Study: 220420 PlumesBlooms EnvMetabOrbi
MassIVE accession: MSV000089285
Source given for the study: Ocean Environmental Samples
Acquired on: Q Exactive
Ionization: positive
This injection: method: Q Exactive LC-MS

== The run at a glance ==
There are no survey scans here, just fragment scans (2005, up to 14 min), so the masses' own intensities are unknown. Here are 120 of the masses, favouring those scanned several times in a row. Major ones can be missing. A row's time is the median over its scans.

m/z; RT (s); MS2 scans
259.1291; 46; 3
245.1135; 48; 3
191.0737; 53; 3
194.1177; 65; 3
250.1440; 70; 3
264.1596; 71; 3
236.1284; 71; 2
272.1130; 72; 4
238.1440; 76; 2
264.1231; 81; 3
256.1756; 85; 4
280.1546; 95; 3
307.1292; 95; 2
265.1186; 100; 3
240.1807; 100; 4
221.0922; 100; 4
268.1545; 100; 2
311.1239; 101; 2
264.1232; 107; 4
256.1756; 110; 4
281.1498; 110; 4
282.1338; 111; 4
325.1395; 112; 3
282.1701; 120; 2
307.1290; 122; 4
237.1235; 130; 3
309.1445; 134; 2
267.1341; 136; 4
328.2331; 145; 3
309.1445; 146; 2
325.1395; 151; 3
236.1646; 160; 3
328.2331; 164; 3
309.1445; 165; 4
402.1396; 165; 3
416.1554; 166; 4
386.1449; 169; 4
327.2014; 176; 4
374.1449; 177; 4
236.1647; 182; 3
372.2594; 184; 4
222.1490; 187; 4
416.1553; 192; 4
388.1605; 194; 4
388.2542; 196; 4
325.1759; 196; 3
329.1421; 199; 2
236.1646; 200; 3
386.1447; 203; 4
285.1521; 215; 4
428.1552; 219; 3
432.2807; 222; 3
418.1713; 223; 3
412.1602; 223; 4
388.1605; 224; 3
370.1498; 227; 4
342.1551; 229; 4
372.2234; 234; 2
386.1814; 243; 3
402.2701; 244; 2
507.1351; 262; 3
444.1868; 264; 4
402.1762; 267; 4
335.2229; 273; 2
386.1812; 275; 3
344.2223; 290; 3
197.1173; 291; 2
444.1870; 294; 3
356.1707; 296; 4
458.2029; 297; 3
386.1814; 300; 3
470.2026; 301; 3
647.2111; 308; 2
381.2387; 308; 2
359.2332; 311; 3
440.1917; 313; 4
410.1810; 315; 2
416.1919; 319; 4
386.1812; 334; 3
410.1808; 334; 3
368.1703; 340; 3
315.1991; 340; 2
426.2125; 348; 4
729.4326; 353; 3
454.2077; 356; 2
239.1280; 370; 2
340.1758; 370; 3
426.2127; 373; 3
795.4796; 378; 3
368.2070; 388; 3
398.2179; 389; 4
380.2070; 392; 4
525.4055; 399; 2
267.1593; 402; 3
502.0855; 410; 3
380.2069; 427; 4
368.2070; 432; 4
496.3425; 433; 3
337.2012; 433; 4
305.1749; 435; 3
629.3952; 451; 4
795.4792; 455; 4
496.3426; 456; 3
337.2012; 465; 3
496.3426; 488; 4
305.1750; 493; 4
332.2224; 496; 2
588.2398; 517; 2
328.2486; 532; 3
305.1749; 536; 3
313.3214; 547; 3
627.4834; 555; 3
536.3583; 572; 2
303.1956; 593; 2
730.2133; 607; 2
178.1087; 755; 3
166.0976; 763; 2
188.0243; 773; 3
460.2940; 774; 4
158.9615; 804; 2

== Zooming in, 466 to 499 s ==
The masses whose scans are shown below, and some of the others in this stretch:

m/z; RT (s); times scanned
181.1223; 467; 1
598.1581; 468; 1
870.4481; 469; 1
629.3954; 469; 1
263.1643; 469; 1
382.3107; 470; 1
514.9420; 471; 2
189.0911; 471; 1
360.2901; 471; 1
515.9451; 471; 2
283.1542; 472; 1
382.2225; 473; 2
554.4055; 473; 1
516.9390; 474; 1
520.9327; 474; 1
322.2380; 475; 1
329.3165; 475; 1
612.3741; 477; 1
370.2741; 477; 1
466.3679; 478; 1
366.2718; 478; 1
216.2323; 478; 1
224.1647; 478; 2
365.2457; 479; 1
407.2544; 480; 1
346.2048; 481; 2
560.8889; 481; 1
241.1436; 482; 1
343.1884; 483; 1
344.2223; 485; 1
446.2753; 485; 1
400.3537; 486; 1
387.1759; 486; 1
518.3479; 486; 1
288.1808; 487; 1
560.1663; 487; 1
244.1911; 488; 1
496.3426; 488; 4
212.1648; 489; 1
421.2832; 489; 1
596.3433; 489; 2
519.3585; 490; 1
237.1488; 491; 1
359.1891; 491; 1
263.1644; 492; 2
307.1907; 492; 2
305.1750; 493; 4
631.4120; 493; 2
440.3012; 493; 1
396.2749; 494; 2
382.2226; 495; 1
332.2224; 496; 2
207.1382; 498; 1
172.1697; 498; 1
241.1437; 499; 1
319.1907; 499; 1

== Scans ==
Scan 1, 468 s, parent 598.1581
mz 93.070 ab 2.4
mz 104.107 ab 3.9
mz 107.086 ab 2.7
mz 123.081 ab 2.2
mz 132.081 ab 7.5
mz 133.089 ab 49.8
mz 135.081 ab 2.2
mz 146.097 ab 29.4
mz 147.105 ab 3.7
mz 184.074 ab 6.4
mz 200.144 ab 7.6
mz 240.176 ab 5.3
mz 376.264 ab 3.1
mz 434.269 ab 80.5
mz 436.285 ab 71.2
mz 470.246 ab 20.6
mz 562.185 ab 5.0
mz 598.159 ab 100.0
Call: Fragments with one fitting formula: 146.097 C10H12N+, 132.081 C9H10N+. Formula: undetermined. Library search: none.

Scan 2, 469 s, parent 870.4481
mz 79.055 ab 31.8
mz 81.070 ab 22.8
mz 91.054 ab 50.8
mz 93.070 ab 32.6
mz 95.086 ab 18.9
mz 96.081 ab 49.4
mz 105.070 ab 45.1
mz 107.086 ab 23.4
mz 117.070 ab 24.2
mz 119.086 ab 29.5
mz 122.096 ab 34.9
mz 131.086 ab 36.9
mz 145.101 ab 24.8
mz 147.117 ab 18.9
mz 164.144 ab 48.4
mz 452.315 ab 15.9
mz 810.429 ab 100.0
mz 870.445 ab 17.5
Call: Best ion formula, uncertain: C43H68NO17+. Estimated probability 0.83.
Peak assignments:
  870.445 C43H68NO17+ precursor
  810.429 C41H64NO15+ (C2H4O2 lost)
  452.315 C26H44O6+•
  164.144 C11H18N+
  147.117 C11H15+
  145.101 C11H13+
  131.086 C10H11+
  119.086 C9H11+
  117.070 C9H9+
  107.086 C8H11+
  105.070 C8H9+
  95.086 C7H11+
  93.070 C7H9+
  91.054 C7H7+
  81.070 C6H9+
  79.055 C6H7+

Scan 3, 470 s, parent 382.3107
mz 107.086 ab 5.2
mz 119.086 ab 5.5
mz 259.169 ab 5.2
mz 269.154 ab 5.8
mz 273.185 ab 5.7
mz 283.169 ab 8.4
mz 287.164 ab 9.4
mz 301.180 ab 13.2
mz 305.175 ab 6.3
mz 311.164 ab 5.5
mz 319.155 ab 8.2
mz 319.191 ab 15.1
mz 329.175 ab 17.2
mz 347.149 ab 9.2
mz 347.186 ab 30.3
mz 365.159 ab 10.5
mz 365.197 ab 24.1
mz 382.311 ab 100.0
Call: Fragments with one fitting formula: 119.086 C9H11+, 107.086 C8H11+. Formula: undetermined. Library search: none.

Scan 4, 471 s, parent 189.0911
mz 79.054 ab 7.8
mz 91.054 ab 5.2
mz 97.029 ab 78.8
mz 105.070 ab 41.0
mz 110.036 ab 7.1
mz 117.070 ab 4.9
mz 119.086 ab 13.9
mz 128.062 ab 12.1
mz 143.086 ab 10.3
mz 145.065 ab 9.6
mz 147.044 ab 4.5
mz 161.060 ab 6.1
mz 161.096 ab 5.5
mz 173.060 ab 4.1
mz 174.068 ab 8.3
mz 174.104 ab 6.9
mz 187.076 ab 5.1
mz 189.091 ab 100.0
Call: The ion is C12H13O2+. Estimated probability 1.00.
Peak assignments:
  189.091 C12H13O2+ precursor
  174.068 C11H10O2+•
  173.060 C11H9O2+ (CH4 lost)
  161.096 C11H13O+ (CO lost)
  161.060 C10H9O2+ (C2H4 lost)
  147.044 C9H7O2+ (C3H6 lost)
  145.065 C10H9O+ (C2H4O lost)
  143.086 C11H11+ (CH2O2 lost)
  128.062 C10H8+•
  119.086 C9H11+ (C3H2O2 lost)
  117.070 C9H9+ (C3H4O2 lost)
  105.070 C8H9+ (C4H4O2 lost)
  97.029 C5H5O2+ (C7H8 lost)
  91.054 C7H7+ (C5H6O2 lost)
  79.054 C6H7+ (C6H6O2 lost)

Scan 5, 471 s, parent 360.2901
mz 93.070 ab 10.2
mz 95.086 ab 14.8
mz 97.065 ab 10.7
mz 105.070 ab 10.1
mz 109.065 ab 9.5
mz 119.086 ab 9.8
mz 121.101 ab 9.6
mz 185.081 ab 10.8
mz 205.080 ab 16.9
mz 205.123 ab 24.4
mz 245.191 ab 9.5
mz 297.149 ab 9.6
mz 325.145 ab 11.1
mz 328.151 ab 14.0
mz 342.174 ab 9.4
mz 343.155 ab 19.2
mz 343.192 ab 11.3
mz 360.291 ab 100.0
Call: Best ion formula, uncertain: C23H38NO2+. Estimated probability 0.52.
Peak assignments:
  360.291 C23H38NO2+ precursor
  245.191 C17H25O+ (C6H13NO lost)
  205.123 C13H17O2+ (C10H21N lost)
  121.101 C9H13+
  119.086 C9H11+
  109.065 C7H9O+
  105.070 C8H9+
  97.065 C6H9O+
  95.086 C7H11+
  93.070 C7H9+

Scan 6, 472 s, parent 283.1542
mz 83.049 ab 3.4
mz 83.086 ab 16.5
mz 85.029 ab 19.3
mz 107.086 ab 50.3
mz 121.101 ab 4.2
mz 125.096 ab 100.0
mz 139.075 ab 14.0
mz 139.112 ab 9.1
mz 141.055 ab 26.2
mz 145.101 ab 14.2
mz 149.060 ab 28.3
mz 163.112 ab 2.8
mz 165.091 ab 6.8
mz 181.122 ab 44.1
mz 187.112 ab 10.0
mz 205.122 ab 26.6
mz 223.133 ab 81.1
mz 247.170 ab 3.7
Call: Likely formula C15H22O5 ([M+H]+, ion C15H23O5+). Estimated probability 0.89.
Peak assignments:
  223.133 C13H19O3+ (C2H4O2 lost)
  205.122 C13H17O2+ (C2H6O3 lost)
  187.112 C13H15O+
  181.122 C11H17O2+ (C4H6O3 lost)
  165.091 C10H13O2+ (C5H10O3 lost)
  149.060 C9H9O2+ (C6H14O3 lost)
  145.101 C11H13+ (C4H10O5 lost)
  141.055 C7H9O3+ (C8H14O2 lost)
  139.112 C9H15O+ (C6H8O4 lost)
  139.075 C8H11O2+ (C7H12O3 lost)
  125.096 C8H13O+ (C7H10O4 lost)
  121.101 C9H13+ (C6H10O5 lost)
  107.086 C8H11+ (C7H12O5 lost)
  85.029 C4H5O2+ (C11H18O3 lost)
  83.086 C6H11+

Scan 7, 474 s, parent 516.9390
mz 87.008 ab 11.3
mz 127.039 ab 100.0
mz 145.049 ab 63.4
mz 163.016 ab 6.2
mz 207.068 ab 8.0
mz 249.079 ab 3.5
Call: Fragments with one fitting formula: 145.049 C6H9O4+, 127.039 C6H7O3+, 87.008 C3H3O3+. Formula: undetermined. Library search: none.

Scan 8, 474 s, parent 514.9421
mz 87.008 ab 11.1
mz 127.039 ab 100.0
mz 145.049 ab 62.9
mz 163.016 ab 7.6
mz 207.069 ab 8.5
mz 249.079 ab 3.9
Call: Fragments with one fitting formula: 145.049 C6H9O4+, 127.039 C6H7O3+, 87.008 C3H3O3+. Formula: undetermined. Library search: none.

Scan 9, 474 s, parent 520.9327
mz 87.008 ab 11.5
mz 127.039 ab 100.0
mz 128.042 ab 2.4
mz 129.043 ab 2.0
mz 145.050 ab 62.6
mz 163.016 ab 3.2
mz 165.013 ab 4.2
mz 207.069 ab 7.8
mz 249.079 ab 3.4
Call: Fragments with one fitting formula: 145.050 C6H9O4+, 127.039 C6H7O3+, 87.008 C3H3O3+. Formula: undetermined. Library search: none.

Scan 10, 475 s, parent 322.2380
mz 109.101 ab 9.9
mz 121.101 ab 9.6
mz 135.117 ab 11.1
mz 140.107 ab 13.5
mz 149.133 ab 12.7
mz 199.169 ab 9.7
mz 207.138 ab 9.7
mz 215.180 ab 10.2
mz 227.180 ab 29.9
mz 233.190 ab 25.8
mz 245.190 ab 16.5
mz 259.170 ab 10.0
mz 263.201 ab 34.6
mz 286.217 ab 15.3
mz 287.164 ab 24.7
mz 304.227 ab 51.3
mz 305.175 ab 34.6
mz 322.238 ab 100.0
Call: The ion is C19H32NO3+. Estimated probability 0.97.
Peak assignments:
  322.238 C19H32NO3+ precursor
  304.227 C19H30NO2+ (H2O lost)
  286.217 C19H28NO+ (2 H2O lost)
  263.201 C17H27O2+ (C2H5NO lost)
  259.170 C17H23O2+
  245.190 C17H25O+ (C2H7NO2 lost)
  233.190 C16H25O+ (C3H7NO2 lost)
  227.180 C17H23+
  215.180 C16H23+ (C3H9NO3 lost)
  207.138 C13H19O2+ (C6H13NO lost)
  199.169 C12H23O2+ (C7H9NO lost)
  149.133 C11H17+ (C8H15NO3 lost)
  140.107 C8H14NO+ (C11H18O2 lost)
  135.117 C10H15+ (C9H17NO3 lost)
  121.101 C9H13+
  109.101 C8H13+

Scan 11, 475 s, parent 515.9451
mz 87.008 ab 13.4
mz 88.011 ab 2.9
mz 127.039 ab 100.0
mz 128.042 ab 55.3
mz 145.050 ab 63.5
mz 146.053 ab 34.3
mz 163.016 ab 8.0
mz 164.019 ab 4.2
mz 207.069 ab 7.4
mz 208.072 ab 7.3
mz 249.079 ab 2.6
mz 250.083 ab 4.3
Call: Fragments with one fitting formula: 145.050 C6H9O4+, 127.039 C6H7O3+, 87.008 C3H3O3+. Formula: undetermined. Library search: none.

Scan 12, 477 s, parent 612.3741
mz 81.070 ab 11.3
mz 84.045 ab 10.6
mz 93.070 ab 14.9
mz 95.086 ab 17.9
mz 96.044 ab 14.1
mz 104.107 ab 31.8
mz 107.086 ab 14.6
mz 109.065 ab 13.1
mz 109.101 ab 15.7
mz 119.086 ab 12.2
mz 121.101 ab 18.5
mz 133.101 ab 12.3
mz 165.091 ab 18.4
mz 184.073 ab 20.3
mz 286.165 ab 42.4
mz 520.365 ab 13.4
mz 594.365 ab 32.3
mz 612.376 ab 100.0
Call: Formula only (level 4): ion C32H54NO10+; adduct uncertain.
Peak assignments:
  612.376 C32H54NO10+ precursor
  594.365 C32H52NO9+ (H2O lost)
  286.165 C14H24NO5+
  165.091 C10H13O2+
  133.101 C10H13+
  121.101 C9H13+
  119.086 C9H11+
  109.101 C8H13+
  109.065 C7H9O+
  107.086 C8H11+
  104.107 C5H14NO+
  96.044 C5H6NO+
  95.086 C7H11+
  93.070 C7H9+
  84.045 C4H6NO+
  81.070 C6H9+

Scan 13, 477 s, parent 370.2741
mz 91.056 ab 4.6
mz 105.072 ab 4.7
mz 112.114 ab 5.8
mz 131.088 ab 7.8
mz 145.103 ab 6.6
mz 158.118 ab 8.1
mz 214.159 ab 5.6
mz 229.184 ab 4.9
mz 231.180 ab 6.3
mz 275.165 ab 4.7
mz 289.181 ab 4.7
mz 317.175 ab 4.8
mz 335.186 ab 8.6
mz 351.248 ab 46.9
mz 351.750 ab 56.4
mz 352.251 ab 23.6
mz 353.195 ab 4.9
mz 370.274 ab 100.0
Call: Fragments with one fitting formula: 158.118 C8H16NO2+. Formula: undetermined. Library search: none.

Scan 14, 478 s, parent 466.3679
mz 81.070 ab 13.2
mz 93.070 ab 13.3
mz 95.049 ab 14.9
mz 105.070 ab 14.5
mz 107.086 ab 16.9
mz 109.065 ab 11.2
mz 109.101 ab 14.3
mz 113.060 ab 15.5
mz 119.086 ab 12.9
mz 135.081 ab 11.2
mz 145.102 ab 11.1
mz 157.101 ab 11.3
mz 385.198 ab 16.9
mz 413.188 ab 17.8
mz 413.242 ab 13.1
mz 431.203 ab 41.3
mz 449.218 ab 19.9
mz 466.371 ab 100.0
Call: Fragments with one fitting formula: 157.101 C12H13+, 135.081 C9H11O+, 119.086 C9H11+, 113.060 C6H9O2+, 109.101 C8H13+, 109.065 C7H9O+, 107.086 C8H11+, 105.070 C8H9+, 95.049 C6H7O+, 93.070 C7H9+, 81.070 C6H9+. Formula: undetermined. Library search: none.

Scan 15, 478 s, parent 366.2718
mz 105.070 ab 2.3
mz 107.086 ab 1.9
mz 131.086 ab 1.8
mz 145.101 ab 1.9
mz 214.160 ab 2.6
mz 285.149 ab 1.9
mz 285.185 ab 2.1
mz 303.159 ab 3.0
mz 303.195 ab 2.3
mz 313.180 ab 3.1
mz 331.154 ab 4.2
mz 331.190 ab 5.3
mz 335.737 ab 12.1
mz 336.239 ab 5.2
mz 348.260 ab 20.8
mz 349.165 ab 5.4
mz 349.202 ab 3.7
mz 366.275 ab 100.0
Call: Losses from the precursor: H2O to 348.260. Fragments with one fitting formula: 145.101 C11H13+, 131.086 C10H11+, 107.086 C8H11+, 105.070 C8H9+. Formula: undetermined. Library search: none.

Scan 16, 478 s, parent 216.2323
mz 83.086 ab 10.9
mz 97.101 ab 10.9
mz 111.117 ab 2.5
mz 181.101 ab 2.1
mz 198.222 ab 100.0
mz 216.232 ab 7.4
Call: A weak lead: SPB 13:0;O, C13H29NO, [M+H]+. Estimated probability 0.59.
Peak assignments:
  216.232 C13H30NO+ precursor
  198.222 C13H28N+ (H2O lost)
  97.101 C7H13+
  83.086 C6H11+

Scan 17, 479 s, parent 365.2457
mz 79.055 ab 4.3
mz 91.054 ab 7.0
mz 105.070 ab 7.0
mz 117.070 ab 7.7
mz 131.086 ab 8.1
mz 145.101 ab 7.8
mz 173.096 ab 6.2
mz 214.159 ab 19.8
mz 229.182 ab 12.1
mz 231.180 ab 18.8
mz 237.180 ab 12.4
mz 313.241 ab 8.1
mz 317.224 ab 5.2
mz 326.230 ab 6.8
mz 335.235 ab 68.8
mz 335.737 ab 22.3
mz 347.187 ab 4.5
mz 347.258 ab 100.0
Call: Losses from the precursor: CH2O to 335.235. Fragments with one fitting formula: 145.101 C11H13+, 131.086 C10H11+, 117.070 C9H9+, 105.070 C8H9+, 91.054 C7H7+. Formula: undetermined. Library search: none.

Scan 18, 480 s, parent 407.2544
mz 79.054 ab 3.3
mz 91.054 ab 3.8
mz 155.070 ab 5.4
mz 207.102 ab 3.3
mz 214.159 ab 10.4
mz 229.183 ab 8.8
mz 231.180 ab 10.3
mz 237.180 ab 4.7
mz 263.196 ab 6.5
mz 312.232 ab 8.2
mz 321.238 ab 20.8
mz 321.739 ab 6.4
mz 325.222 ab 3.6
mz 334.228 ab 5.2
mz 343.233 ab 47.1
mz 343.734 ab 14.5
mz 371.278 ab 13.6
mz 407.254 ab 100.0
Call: Best ion formula, uncertain: C22H35N2O5+. This ion alone may not settle the call.

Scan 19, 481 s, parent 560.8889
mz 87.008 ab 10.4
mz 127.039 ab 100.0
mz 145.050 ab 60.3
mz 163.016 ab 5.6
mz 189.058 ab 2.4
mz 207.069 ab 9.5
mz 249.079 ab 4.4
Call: Fragments with one fitting formula: 145.050 C6H9O4+, 127.039 C6H7O3+, 87.008 C3H3O3+. Formula: undetermined. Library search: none.

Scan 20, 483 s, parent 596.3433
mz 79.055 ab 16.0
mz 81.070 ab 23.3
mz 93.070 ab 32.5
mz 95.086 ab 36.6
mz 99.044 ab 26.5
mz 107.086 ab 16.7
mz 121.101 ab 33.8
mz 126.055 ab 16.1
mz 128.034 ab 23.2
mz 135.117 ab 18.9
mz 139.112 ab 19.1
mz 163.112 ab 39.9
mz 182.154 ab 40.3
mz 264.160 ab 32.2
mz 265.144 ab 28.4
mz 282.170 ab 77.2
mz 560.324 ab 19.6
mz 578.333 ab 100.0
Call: The ion is C31H50NO10+. Estimated probability 0.99.
Peak assignments:
  578.333 C31H48NO9+ (H2O lost)
  560.324 C31H46NO8+ (2 H2O lost)
  282.170 C15H24NO4+
  265.144 C15H21O4+
  264.160 C15H22NO3+
  182.154 C11H20NO+
  163.112 C11H15O+
  139.112 C9H15O+
  135.117 C10H15+
  128.034 C5H6NO3+
  126.055 C6H8NO2+
  121.101 C9H13+
  107.086 C8H11+
  99.044 C5H7O2+
  95.086 C7H11+
  93.070 C7H9+
  81.070 C6H9+
  79.055 C6H7+

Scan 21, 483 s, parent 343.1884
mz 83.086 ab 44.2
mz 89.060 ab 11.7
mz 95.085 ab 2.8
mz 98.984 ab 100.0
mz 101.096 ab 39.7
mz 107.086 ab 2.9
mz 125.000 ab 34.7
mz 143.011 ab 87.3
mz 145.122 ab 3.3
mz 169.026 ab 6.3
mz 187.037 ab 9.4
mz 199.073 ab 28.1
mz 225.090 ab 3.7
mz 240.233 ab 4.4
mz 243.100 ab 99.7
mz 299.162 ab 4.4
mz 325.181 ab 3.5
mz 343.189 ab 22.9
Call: Tentatively bis(2-butoxyethyl) 2-hydroxyethyl phosphate, CCCCOCCOP(=O)(OCCO)OCCOCCCC (C14H31O7P, [M+H]+). Estimated probability 0.63. Class: Organic phosphoric acids and derivatives.
Peak assignments:
  343.189 C14H32O7P+ precursor
  299.162 C12H28O6P+ (C2H4O lost)
  243.100 C8H20O6P+ (C6H12O lost)
  199.073 C6H16O5P+ (C8H16O2 lost)
  187.037 C4H12O6P+ (C10H20O lost)
  169.026 C4H10O5P+ (C10H22O2 lost)
  143.011 C2H8O5P+
  125.000 C2H6O4P+
  101.096 C6H13O+
  98.984 H4O4P+
  89.060 C4H9O2+
  83.086 C6H11+
Candidates for C14H31O7P [M+H]+, with the chance of each:
  63% bis(2-butoxyethyl) 2-hydroxyethyl phosphate, CCCCOCCOP(=O)(OCCO)OCCOCCCC
  5% CCCCOCCOCCOP(=O)(O)OCCOCCCC (in silico)
  32% not listed

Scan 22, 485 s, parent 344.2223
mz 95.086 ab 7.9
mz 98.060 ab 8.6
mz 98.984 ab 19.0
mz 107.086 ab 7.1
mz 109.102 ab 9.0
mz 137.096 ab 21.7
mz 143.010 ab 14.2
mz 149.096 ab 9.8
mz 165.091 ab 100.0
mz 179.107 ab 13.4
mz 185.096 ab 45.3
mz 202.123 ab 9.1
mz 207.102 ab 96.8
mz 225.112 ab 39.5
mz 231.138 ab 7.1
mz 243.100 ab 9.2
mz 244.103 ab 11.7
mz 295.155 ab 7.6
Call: Best ion formula, uncertain: C21H30NO3+. Estimated probability 0.86.
Peak assignments:
  231.138 C15H19O2+ (C6H11NO lost)
  207.102 C12H15O3+ (C9H15N lost)
  202.123 C13H16NO+ (C8H14O2 lost)
  185.096 C13H13O+ (C8H17NO2 lost)
  179.107 C11H15O2+ (C10H15NO lost)
  165.091 C10H13O2+ (C11H17NO lost)
  149.096 C10H13O+ (C11H17NO2 lost)
  137.096 C9H13O+
  109.102 C8H13+
  107.086 C8H11+
  98.060 C5H8NO+
  95.086 C7H11+

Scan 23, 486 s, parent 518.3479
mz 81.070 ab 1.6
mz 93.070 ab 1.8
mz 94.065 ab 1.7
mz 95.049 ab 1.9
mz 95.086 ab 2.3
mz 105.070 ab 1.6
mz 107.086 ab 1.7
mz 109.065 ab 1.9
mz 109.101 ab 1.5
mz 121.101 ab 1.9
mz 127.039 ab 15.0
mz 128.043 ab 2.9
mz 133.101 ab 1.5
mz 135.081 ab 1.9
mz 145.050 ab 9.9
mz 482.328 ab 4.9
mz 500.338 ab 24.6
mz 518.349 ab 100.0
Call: The ion is C30H48NO6+. Estimated probability 1.00.
Peak assignments:
  518.349 C30H48NO6+ precursor
  500.338 C30H46NO5+ (H2O lost)
  482.328 C30H44NO4+ (2 H2O lost)
  145.050 C6H9O4+
  135.081 C9H11O+
  133.101 C10H13+
  127.039 C6H7O3+
  121.101 C9H13+
  109.101 C8H13+
  109.065 C7H9O+
  107.086 C8H11+
  105.070 C8H9+
  95.086 C7H11+
  95.049 C6H7O+
  94.065 C6H8N+
  93.070 C7H9+
  81.070 C6H9+

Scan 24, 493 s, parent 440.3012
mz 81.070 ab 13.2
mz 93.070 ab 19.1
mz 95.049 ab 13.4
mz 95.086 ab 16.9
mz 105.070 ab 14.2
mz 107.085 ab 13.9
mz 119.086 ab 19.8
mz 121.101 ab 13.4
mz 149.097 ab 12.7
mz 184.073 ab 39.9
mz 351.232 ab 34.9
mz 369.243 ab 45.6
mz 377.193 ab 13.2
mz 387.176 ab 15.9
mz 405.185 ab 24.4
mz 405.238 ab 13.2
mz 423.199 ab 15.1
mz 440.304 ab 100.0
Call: Fragments with one fitting formula: 121.101 C9H13+, 119.086 C9H11+, 107.085 C8H11+, 105.070 C8H9+, 95.086 C7H11+, 95.049 C6H7O+, 93.070 C7H9+, 81.070 C6H9+. Formula: undetermined. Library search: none.

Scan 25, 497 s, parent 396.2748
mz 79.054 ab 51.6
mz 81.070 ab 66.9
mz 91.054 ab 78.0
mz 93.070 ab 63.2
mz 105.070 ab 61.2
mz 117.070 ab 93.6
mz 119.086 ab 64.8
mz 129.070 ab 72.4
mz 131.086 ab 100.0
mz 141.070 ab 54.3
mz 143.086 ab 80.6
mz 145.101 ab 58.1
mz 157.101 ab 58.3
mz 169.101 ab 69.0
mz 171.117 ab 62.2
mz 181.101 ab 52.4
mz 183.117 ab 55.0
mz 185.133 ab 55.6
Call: The ion is C22H38NO5+. Estimated probability 1.00.
Peak assignments:
  185.133 C14H17+
  183.117 C14H15+
  181.101 C14H13+
  171.117 C13H15+
  169.101 C13H13+
  157.101 C12H13+
  145.101 C11H13+
  143.086 C11H11+
  141.070 C11H9+
  131.086 C10H11+
  129.070 C10H9+
  119.086 C9H11+
  117.070 C9H9+
  105.070 C8H9+
  93.070 C7H9+
  91.054 C7H7+
  81.070 C6H9+
  79.054 C6H7+

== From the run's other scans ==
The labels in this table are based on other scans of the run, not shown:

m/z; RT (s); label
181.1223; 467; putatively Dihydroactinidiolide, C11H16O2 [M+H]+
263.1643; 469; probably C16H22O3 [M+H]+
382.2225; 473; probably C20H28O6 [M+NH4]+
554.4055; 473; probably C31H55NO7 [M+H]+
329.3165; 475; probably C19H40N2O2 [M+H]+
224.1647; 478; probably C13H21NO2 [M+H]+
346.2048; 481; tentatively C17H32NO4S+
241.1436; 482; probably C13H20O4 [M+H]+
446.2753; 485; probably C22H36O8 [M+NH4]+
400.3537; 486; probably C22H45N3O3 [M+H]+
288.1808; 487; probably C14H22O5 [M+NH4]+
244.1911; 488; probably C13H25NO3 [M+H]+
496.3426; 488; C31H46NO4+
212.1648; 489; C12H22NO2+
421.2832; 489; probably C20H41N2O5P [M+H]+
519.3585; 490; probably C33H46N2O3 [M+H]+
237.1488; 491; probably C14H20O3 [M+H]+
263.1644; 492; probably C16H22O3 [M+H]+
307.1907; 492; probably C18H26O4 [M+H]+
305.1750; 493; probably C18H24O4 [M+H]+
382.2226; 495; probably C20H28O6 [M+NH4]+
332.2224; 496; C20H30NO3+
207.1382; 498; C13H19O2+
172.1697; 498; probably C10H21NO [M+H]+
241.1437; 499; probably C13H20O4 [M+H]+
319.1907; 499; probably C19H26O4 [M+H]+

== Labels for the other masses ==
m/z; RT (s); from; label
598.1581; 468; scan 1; not assigned
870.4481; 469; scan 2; tentatively C43H68NO17+
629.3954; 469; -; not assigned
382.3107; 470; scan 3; not assigned
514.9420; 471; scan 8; not assigned
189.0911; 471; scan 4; C12H13O2+
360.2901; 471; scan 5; tentatively C23H38NO2+
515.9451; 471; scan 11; not assigned
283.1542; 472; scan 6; probably C15H22O5 [M+H]+
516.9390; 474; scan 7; not assigned
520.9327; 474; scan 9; not assigned
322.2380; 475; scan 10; C19H32NO3+
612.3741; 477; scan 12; C32H54NO10+
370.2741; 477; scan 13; not assigned
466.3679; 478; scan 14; not assigned
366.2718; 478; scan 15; not assigned
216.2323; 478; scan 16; tentatively SPB 13:0;O, C13H29NO [M+H]+
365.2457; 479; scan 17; not assigned
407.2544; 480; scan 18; tentatively C22H35N2O5+
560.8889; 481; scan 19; not assigned
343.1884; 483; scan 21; tentatively bis(2-butoxyethyl) 2-hydroxyethyl phosphate, C14H31O7P [M+H]+, usually a lab contaminant
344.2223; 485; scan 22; tentatively C21H30NO3+
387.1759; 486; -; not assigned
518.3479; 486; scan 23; C30H48NO6+
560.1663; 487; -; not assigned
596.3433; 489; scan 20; C31H50NO10+
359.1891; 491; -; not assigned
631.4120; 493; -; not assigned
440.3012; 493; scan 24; not assigned
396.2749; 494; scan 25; C22H38NO5+